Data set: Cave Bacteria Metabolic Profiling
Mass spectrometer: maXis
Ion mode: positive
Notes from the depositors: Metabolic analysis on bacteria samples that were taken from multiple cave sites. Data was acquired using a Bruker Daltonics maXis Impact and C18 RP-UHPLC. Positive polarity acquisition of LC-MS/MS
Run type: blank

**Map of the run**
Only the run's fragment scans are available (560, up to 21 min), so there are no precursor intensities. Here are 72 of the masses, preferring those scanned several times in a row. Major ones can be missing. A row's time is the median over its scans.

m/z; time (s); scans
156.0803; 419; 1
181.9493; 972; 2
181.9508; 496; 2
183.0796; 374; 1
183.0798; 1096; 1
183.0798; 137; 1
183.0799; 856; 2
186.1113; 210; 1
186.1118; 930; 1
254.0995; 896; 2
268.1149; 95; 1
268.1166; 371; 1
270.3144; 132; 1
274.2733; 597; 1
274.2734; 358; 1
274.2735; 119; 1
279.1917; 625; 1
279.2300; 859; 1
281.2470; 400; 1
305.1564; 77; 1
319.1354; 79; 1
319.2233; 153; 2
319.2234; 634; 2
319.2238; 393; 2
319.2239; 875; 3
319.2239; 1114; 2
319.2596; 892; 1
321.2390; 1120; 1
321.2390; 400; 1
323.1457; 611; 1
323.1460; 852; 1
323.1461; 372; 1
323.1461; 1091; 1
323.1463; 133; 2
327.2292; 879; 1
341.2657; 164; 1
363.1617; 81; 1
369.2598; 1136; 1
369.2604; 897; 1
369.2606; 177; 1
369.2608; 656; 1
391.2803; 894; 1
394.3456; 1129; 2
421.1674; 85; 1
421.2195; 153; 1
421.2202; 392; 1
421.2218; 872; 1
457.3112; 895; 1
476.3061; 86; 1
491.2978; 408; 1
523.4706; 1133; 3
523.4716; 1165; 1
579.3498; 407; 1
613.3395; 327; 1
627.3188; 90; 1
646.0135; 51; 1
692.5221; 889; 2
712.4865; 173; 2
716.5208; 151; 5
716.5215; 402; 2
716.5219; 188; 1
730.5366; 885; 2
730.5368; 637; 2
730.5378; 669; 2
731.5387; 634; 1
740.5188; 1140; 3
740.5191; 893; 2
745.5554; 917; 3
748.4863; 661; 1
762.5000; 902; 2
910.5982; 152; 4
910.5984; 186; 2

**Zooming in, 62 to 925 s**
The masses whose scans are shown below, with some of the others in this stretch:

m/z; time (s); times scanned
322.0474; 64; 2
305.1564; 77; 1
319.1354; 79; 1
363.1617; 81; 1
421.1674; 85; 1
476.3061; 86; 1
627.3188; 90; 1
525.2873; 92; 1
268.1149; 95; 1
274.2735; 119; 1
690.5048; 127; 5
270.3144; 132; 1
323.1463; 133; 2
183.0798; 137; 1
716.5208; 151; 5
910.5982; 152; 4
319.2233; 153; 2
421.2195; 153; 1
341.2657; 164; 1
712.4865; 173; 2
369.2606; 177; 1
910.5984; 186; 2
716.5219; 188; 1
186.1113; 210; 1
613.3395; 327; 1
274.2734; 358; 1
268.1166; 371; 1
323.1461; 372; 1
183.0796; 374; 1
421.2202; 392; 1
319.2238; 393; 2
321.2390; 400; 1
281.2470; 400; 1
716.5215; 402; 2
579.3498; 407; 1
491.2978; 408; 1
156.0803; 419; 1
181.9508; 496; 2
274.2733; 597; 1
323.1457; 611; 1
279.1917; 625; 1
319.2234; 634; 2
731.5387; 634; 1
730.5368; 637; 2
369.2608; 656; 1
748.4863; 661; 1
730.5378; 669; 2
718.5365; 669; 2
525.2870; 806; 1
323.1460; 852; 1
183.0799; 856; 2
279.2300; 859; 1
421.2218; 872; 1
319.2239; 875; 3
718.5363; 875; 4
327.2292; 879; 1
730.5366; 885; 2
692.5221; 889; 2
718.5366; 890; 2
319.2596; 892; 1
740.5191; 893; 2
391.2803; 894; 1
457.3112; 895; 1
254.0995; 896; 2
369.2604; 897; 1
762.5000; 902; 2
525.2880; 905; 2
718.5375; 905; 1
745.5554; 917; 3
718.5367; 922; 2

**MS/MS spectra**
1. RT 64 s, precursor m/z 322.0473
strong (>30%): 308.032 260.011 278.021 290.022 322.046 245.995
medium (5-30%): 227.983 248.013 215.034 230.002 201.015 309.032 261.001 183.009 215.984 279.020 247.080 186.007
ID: Neutral losses: CH4O to 290.022. Ranked ion formulas (unconfirmed): C13H12N3O5S+, score 0.09.

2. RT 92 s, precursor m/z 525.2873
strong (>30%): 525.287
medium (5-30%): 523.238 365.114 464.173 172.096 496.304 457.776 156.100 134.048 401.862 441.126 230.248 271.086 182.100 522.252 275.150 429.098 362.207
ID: Best ion formula, uncertain: C22H46NaO12+. This ion alone may not settle the call.

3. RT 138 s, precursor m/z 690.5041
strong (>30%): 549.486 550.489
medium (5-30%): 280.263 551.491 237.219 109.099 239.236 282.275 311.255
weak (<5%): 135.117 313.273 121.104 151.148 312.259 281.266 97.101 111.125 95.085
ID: Lipid: PE 32:1 (C37H72NO8P, [M+H]+).
Assigned peaks: 549.486 C35H65O4+; 313.273 C19H37O3+; 280.263 C18H34NO+; 239.236 C16H31O+; 237.219 C16H29O+; 135.117 C10H15+; 109.099 C8H13+

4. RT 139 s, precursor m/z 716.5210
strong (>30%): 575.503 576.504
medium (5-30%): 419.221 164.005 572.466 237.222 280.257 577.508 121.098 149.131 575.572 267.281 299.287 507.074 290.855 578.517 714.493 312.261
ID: Level 3: PE 34:2 | C39H74NO8P | [M+H]+. Only the total of carbons and double bonds is known.
Assigned peaks: 578.517 C36H68NO4+; 575.503 C37H67O4+; 419.221 C20H36O7P+; 237.222 C16H29O+

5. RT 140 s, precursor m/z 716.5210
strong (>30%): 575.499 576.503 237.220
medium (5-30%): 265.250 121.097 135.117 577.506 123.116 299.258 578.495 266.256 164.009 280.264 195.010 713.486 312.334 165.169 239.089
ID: [M+H]+ of PE 34:2, C39H74NO8P (rule-based lipid annotation).
Assigned peaks: 299.258 C18H35O3+; 280.264 C18H34NO+; 239.089 C12H15O5+; 237.220 C16H29O+; 164.009 C4H7NO4P+; 135.117 C10H15+; 123.116 C9H15+

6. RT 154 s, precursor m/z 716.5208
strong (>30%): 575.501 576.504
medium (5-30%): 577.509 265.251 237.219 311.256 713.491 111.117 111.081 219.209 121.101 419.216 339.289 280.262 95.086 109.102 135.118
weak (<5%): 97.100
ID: PE 34:2, C39H74NO8P, [M+H]+; phosphatidylethanolamine by its class-specific fragments. Sum composition; the individual chains are not resolved.
Assigned peaks: 575.501 C37H67O4+; 419.216 C20H36O7P+; 339.289 C21H39O3+; 311.256 C19H35O3+; 280.262 C18H34NO+; 265.251 C18H33O+; 237.219 C16H29O+; 219.209 C16H27+; 135.118 C10H15+; 121.101 C9H13+; 111.117 C8H15+; 111.081 C7H11O+; 109.102 C8H13+; 97.100 C7H13+; 95.086 C7H11+

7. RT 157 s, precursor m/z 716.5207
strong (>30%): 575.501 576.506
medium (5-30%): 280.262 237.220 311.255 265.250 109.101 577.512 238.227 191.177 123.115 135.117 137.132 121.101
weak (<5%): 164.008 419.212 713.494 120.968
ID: [M+H]+ of PE 34:2, C39H74NO8P (rule-based lipid annotation).
Assigned peaks: 575.501 C37H67O4+; 311.255 C19H35O3+; 280.262 C18H34NO+; 265.250 C18H33O+; 237.220 C16H29O+; 191.177 C14H23+; 137.132 C10H17+; 135.117 C10H15+; 123.115 C9H15+; 121.101 C9H13+; 120.968 C2H2O4P+; 109.101 C8H13+

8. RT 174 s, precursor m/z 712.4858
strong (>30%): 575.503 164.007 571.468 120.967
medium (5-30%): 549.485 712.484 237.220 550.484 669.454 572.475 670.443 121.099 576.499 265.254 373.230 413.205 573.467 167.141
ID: Likely formula C37H72NO8P ([M+Na]+, ion C37H72NNaO8P+). Confidence 0.89. Likely class: Glycerophospholipids.
Assigned peaks: 712.484 C37H72NNaO8P+ (precursor); 670.443 C34H66NNaO8P+ (C3H6 lost); 669.454 C35H67NaO8P+ (C2H5N lost); 575.503 C35H68NaO4+; 571.468 C35H64NaO4+; 413.205 C19H35NaO6P+; 265.254 C18H33O+; 164.007 C2H8NNaO4P+

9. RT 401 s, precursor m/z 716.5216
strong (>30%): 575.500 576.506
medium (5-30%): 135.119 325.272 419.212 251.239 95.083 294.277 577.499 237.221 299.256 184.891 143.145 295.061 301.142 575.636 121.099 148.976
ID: phosphatidylethanolamine; PE 34:2; C39H74NO8P; [M+H]+.
Assigned peaks: 576.506 C33H71NO4P+; 575.500 C37H67O4+; 325.272 C20H37O3+; 299.256 C18H35O3+; 294.277 C19H36NO+; 251.239 C17H31O+; 237.221 C16H29O+; 135.119 C10H15+

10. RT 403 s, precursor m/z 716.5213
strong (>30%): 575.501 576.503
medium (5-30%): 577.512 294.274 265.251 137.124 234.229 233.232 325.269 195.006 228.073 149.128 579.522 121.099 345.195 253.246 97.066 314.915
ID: [M+H]+ of PE 34:2, C39H74NO8P (rule-based lipid annotation).
Assigned peaks: 575.501 C37H67O4+; 265.251 C18H33O+; 97.066 C6H9O+

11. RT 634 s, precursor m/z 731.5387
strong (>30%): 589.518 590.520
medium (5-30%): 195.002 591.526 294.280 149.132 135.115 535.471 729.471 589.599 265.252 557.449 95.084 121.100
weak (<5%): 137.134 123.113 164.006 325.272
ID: Best ion formula, uncertain: C40H77NO8P+.

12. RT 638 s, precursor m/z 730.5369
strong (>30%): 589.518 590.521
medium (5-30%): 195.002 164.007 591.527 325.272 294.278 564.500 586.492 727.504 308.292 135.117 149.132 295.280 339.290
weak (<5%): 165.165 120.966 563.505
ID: PE 35:2, C40H76NO8P, [M+H]+; phosphatidylethanolamine by its class-specific fragments.
Assigned peaks: 589.518 C38H69O4+; 586.492 C34H69NO4P+; 564.500 C35H66NO4+; 563.505 C36H67O4+; 339.290 C21H39O3+; 325.272 C20H37O3+; 308.292 C20H38NO+; 294.278 C19H36NO+; 165.165 C12H21+; 149.132 C11H17+; 135.117 C10H15+

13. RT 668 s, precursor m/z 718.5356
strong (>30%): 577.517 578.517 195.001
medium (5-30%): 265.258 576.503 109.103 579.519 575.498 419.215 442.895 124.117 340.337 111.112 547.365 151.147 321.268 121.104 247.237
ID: Fragments are those of a phosphatidylethanolamine. Mass fits PE 34:1, C39H76NO8P, as [M+H]+.
Assigned peaks: 578.517 C36H68NO4+; 577.517 C37H69O4+; 576.503 C36H66NO4+; 151.147 C11H19+; 109.103 C8H13+

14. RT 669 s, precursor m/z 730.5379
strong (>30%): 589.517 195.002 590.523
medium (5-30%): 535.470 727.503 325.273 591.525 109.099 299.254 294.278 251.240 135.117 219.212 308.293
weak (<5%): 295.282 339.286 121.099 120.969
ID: Lipid: PE 35:2 (C40H76NO8P, [M+H]+).
Assigned peaks: 589.517 C38H69O4+; 339.286 C21H39O3+; 325.273 C20H37O3+; 308.293 C20H38NO+; 294.278 C19H36NO+; 251.240 C17H31O+; 219.212 C16H27+; 135.117 C10H15+; 120.969 C2H2O4P+

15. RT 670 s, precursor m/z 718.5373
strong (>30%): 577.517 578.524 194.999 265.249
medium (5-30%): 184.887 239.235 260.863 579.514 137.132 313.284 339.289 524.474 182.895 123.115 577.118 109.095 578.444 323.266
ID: PE 34:1, C39H76NO8P, [M+H]+; phosphatidylethanolamine by its class-specific fragments.
Assigned peaks: 579.514 C33H72O5P+; 578.524 C33H73NO4P+; 577.517 C37H69O4+; 339.289 C21H39O3+; 239.235 C16H31O+; 137.132 C10H17+; 123.115 C9H15+

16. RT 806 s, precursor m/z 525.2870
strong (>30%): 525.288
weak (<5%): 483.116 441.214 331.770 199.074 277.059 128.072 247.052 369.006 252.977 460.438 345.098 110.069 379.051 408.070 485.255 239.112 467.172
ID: Best ion formula, uncertain: C22H46NaO12+. This ion alone may not settle the call.

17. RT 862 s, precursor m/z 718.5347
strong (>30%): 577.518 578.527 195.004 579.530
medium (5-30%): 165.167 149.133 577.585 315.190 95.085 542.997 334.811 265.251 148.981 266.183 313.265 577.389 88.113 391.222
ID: PE 34:1, C39H76NO8P, [M+H]+; phosphatidylethanolamine by its class-specific fragments. Only the total of carbons and double bonds is known.
Assigned peaks: 578.527 C33H73NO4P+; 577.518 C37H69O4+; 577.389 C30H58O8P+; 265.251 C18H33O+; 195.004 C5H8O6P+; 149.133 C11H17+; 95.085 C7H11+; 88.113 C5H14N+

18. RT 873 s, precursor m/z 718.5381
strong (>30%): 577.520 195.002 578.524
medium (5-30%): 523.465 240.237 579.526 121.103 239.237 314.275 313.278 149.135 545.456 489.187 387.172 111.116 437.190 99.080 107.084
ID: Lipid: PE 34:1 (C39H76NO8P, [M+H]+).
Assigned peaks: 577.520 C37H69O4+; 239.237 C16H31O+; 121.103 C9H13+; 111.116 C8H15+; 107.084 C8H11+; 99.080 C6H11O+

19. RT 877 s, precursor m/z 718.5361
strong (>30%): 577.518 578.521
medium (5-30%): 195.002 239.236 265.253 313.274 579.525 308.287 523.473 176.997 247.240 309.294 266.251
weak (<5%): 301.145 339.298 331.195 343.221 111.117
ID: phosphatidylethanolamine; PE 34:1; C39H76NO8P; [M+H]+. Only the total of carbons and double bonds is known.
Assigned peaks: 577.518 C37H69O4+; 523.473 C33H63O4+; 313.274 C19H37O3+; 301.145 C18H21O4+; 266.251 C17H32NO+; 265.253 C18H33O+; 247.240 C18H31+; 239.236 C16H31O+

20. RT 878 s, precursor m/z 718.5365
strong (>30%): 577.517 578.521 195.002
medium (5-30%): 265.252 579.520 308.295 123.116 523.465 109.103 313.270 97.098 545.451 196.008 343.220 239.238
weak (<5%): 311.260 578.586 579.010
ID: Lipid: PE 34:1 (C39H76NO8P, [M+H]+). Only the total of carbons and double bonds is known.
Assigned peaks: 577.517 C37H69O4+; 311.260 C19H35O3+; 308.295 C20H38NO+; 265.252 C18H33O+; 239.238 C16H31O+; 123.116 C9H15+; 109.103 C8H13+

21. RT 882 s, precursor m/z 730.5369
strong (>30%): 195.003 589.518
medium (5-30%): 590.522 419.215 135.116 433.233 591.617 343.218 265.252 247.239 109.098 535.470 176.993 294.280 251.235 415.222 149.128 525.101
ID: Level 3: PE 35:2 | C40H76NO8P | [M+H]+.
Assigned peaks: 589.518 C38H69O4+; 433.233 C21H38O7P+; 419.215 C20H36O7P+; 415.222 C21H36O6P+; 294.280 C19H36NO+; 265.252 C18H33O+; 251.235 C17H31O+; 195.003 C5H8O6P+; 176.993 C5H6O5P+; 135.116 C10H15+

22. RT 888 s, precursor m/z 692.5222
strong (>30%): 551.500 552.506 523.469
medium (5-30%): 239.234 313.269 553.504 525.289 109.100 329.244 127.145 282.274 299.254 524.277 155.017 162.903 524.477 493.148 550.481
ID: Fragments are those of a phosphatidylethanolamine. Mass fits PE 32:0, C37H74NO8P, as [M+H]+.
Assigned peaks: 551.500 C35H67O4+; 524.477 C36H62NO+; 329.244 C22H33O2+; 109.100 C8H13+

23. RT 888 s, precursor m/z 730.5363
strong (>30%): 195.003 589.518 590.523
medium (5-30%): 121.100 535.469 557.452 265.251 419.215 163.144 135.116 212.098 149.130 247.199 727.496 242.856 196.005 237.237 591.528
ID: [M+H]+ of PE 35:2, C40H76NO8P (rule-based lipid annotation). Sum composition; the individual chains are not resolved.
Assigned peaks: 589.518 C38H69O4+; 419.215 C20H36O7P+; 265.251 C18H33O+; 135.116 C10H15+; 121.100 C9H13+

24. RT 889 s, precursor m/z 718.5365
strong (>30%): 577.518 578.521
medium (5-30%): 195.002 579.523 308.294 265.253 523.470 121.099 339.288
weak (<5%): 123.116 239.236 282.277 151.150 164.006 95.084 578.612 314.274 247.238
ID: Fragments are those of a phosphatidylethanolamine. Mass fits PE 34:1, C39H76NO8P, as [M+H]+.
Assigned peaks: 577.518 C37H69O4+; 339.288 C21H39O3+; 308.294 C20H38NO+; 265.253 C18H33O+; 239.236 C16H31O+; 123.116 C9H15+

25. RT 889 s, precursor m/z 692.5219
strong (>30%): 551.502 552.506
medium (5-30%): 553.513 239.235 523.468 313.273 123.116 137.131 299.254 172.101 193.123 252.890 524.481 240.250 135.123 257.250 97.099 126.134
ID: Lipid: PE 32:0 (C37H74NO8P, [M+H]+).
Assigned peaks: 551.502 C35H67O4+; 524.481 C36H62NO+; 313.273 C19H37O3+; 257.250 C16H33O2+; 239.235 C16H31O+; 193.123 C12H17O2+; 123.116 C9H15+

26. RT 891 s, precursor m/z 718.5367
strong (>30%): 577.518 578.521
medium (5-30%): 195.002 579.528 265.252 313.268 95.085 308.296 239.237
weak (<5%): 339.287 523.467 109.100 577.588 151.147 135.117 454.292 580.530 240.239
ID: [M+H]+ of PE 34:1, C39H76NO8P (rule-based lipid annotation).
Assigned peaks: 577.518 C37H69O4+; 339.287 C21H39O3+; 308.296 C20H38NO+; 265.252 C18H33O+; 239.237 C16H31O+; 95.085 C7H11+

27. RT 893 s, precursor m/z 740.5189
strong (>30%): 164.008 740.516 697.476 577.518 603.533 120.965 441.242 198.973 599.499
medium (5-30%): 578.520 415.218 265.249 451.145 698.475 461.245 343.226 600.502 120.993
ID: Best ion formula, uncertain: C39H76NNaO8P+. Confidence 0.57.
Assigned peaks: 740.516 C39H76NNaO8P+ (precursor); 698.475 C36H70NNaO8P+ (C3H6 lost); 697.476 C37H71NaO8P+ (C2H5N lost); 603.533 C37H72NaO4+; 599.499 C37H68NaO4+; 265.249 C16H34NaO+; 164.008 C2H8NNaO4P+
Structure candidates for C39H76NO8P [M+Na]+, most likely first: 1-oleoyl-3-palmitoyl-rac-glycero-2-phosphoethanolamine, CCCCCCCCC=CCCCCCCCC(=O)OCC(COC(=O)CCCCCCCCCCCCCCC)OP(=O)(O)OCCN 12%; none of these 88%

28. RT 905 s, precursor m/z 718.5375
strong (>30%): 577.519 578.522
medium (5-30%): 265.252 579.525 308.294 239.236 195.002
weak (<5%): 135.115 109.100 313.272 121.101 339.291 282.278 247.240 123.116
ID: Lipid: PE 34:1 (C39H76NO8P, [M+H]+).
Assigned peaks: 577.519 C37H69O4+; 308.294 C20H38NO+; 265.252 C18H33O+; 239.236 C16H31O+; 135.115 C10H15+

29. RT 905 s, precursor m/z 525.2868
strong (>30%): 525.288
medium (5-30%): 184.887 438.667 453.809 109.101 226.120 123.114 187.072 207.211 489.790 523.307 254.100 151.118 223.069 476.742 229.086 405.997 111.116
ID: Low-mass fragments fit 111.116 C8H15+.

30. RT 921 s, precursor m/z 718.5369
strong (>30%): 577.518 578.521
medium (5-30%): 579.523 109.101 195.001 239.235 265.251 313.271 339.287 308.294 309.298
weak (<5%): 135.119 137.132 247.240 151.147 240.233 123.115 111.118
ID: Lipid: PE 34:1 (C39H76NO8P, [M+H]+).
Assigned peaks: 577.518 C37H69O4+; 339.287 C21H39O3+; 313.271 C19H37O3+; 308.294 C20H38NO+; 265.251 C18H33O+; 247.240 C18H31+; 239.235 C16H31O+; 151.147 C11H19+; 137.132 C10H17+; 135.119 C10H15+; 109.101 C8H13+

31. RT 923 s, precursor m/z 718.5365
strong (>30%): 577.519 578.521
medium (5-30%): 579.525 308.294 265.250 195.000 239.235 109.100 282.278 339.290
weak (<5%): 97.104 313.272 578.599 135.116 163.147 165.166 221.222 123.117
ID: [M+H]+ of PE 34:1, C39H76NO8P (rule-based lipid annotation). Only the total of carbons and double bonds is known.
Assigned peaks: 577.519 C37H69O4+; 339.290 C21H39O3+; 308.294 C20H38NO+; 282.278 C18H36NO+; 265.250 C18H33O+; 239.235 C16H31O+; 109.100 C8H13+

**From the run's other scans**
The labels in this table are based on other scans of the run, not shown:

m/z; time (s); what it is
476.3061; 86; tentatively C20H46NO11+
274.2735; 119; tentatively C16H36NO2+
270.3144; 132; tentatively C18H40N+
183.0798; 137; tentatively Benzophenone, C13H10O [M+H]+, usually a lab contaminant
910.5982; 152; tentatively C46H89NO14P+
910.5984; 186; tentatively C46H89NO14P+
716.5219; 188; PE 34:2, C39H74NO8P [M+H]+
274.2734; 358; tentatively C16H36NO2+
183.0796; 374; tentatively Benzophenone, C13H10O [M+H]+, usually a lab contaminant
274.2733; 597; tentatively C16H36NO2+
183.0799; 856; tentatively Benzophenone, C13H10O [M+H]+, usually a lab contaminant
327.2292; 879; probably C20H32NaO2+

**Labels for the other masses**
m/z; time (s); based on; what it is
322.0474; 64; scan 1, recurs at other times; unassigned (perhaps background, or a peak's tail)
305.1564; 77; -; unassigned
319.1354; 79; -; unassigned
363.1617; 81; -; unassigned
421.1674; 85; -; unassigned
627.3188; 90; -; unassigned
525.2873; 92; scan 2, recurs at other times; tentatively C22H46NaO12+ (perhaps background, or a peak's tail)
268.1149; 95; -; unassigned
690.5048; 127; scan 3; PE 32:1, C37H72NO8P [M+H]+
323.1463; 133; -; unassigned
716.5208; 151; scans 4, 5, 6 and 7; PE 34:2, C39H74NO8P [M+H]+
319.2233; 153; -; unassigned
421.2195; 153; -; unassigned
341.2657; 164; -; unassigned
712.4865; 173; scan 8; probably C37H72NO8P [M+Na]+
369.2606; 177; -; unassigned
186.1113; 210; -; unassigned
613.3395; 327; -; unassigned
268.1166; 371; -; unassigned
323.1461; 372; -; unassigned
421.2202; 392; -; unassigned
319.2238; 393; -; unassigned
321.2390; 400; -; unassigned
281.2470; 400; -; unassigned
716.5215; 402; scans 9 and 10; PE 34:2, C39H74NO8P [M+H]+
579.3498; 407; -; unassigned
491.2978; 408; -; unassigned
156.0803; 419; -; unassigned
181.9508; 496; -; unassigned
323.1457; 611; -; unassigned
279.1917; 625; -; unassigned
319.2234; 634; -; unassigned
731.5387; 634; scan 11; perhaps an isotope peak of C40H77NO8P+
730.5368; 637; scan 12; PE 35:2, C40H76NO8P [M+H]+
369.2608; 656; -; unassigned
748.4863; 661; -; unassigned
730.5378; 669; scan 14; PE 35:2, C40H76NO8P [M+H]+
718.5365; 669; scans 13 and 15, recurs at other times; PE 34:1, C39H76NO8P [M+H]+ (perhaps background, or a peak's tail)
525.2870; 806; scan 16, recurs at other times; tentatively C22H46NaO12+ (perhaps background, or a peak's tail)
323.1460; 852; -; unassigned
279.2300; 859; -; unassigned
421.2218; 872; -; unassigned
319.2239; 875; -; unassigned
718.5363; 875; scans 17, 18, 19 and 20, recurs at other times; PE 34:1, C39H76NO8P [M+H]+ (perhaps background, or a peak's tail)
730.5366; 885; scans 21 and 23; PE 35:2, C40H76NO8P [M+H]+
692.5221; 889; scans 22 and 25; PE 32:0, C37H74NO8P [M+H]+
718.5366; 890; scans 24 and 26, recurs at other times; PE 34:1, C39H76NO8P [M+H]+ (perhaps background, or a peak's tail)
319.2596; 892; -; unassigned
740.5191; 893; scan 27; tentatively C39H76NNaO8P+
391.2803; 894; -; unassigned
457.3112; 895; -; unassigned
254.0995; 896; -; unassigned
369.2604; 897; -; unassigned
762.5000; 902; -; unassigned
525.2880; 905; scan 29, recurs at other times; unassigned (perhaps background, or a peak's tail)
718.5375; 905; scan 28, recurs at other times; PE 34:1, C39H76NO8P [M+H]+ (perhaps background, or a peak's tail)
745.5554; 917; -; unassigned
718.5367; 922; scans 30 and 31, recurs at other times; PE 34:1, C39H76NO8P [M+H]+ (perhaps background, or a peak's tail)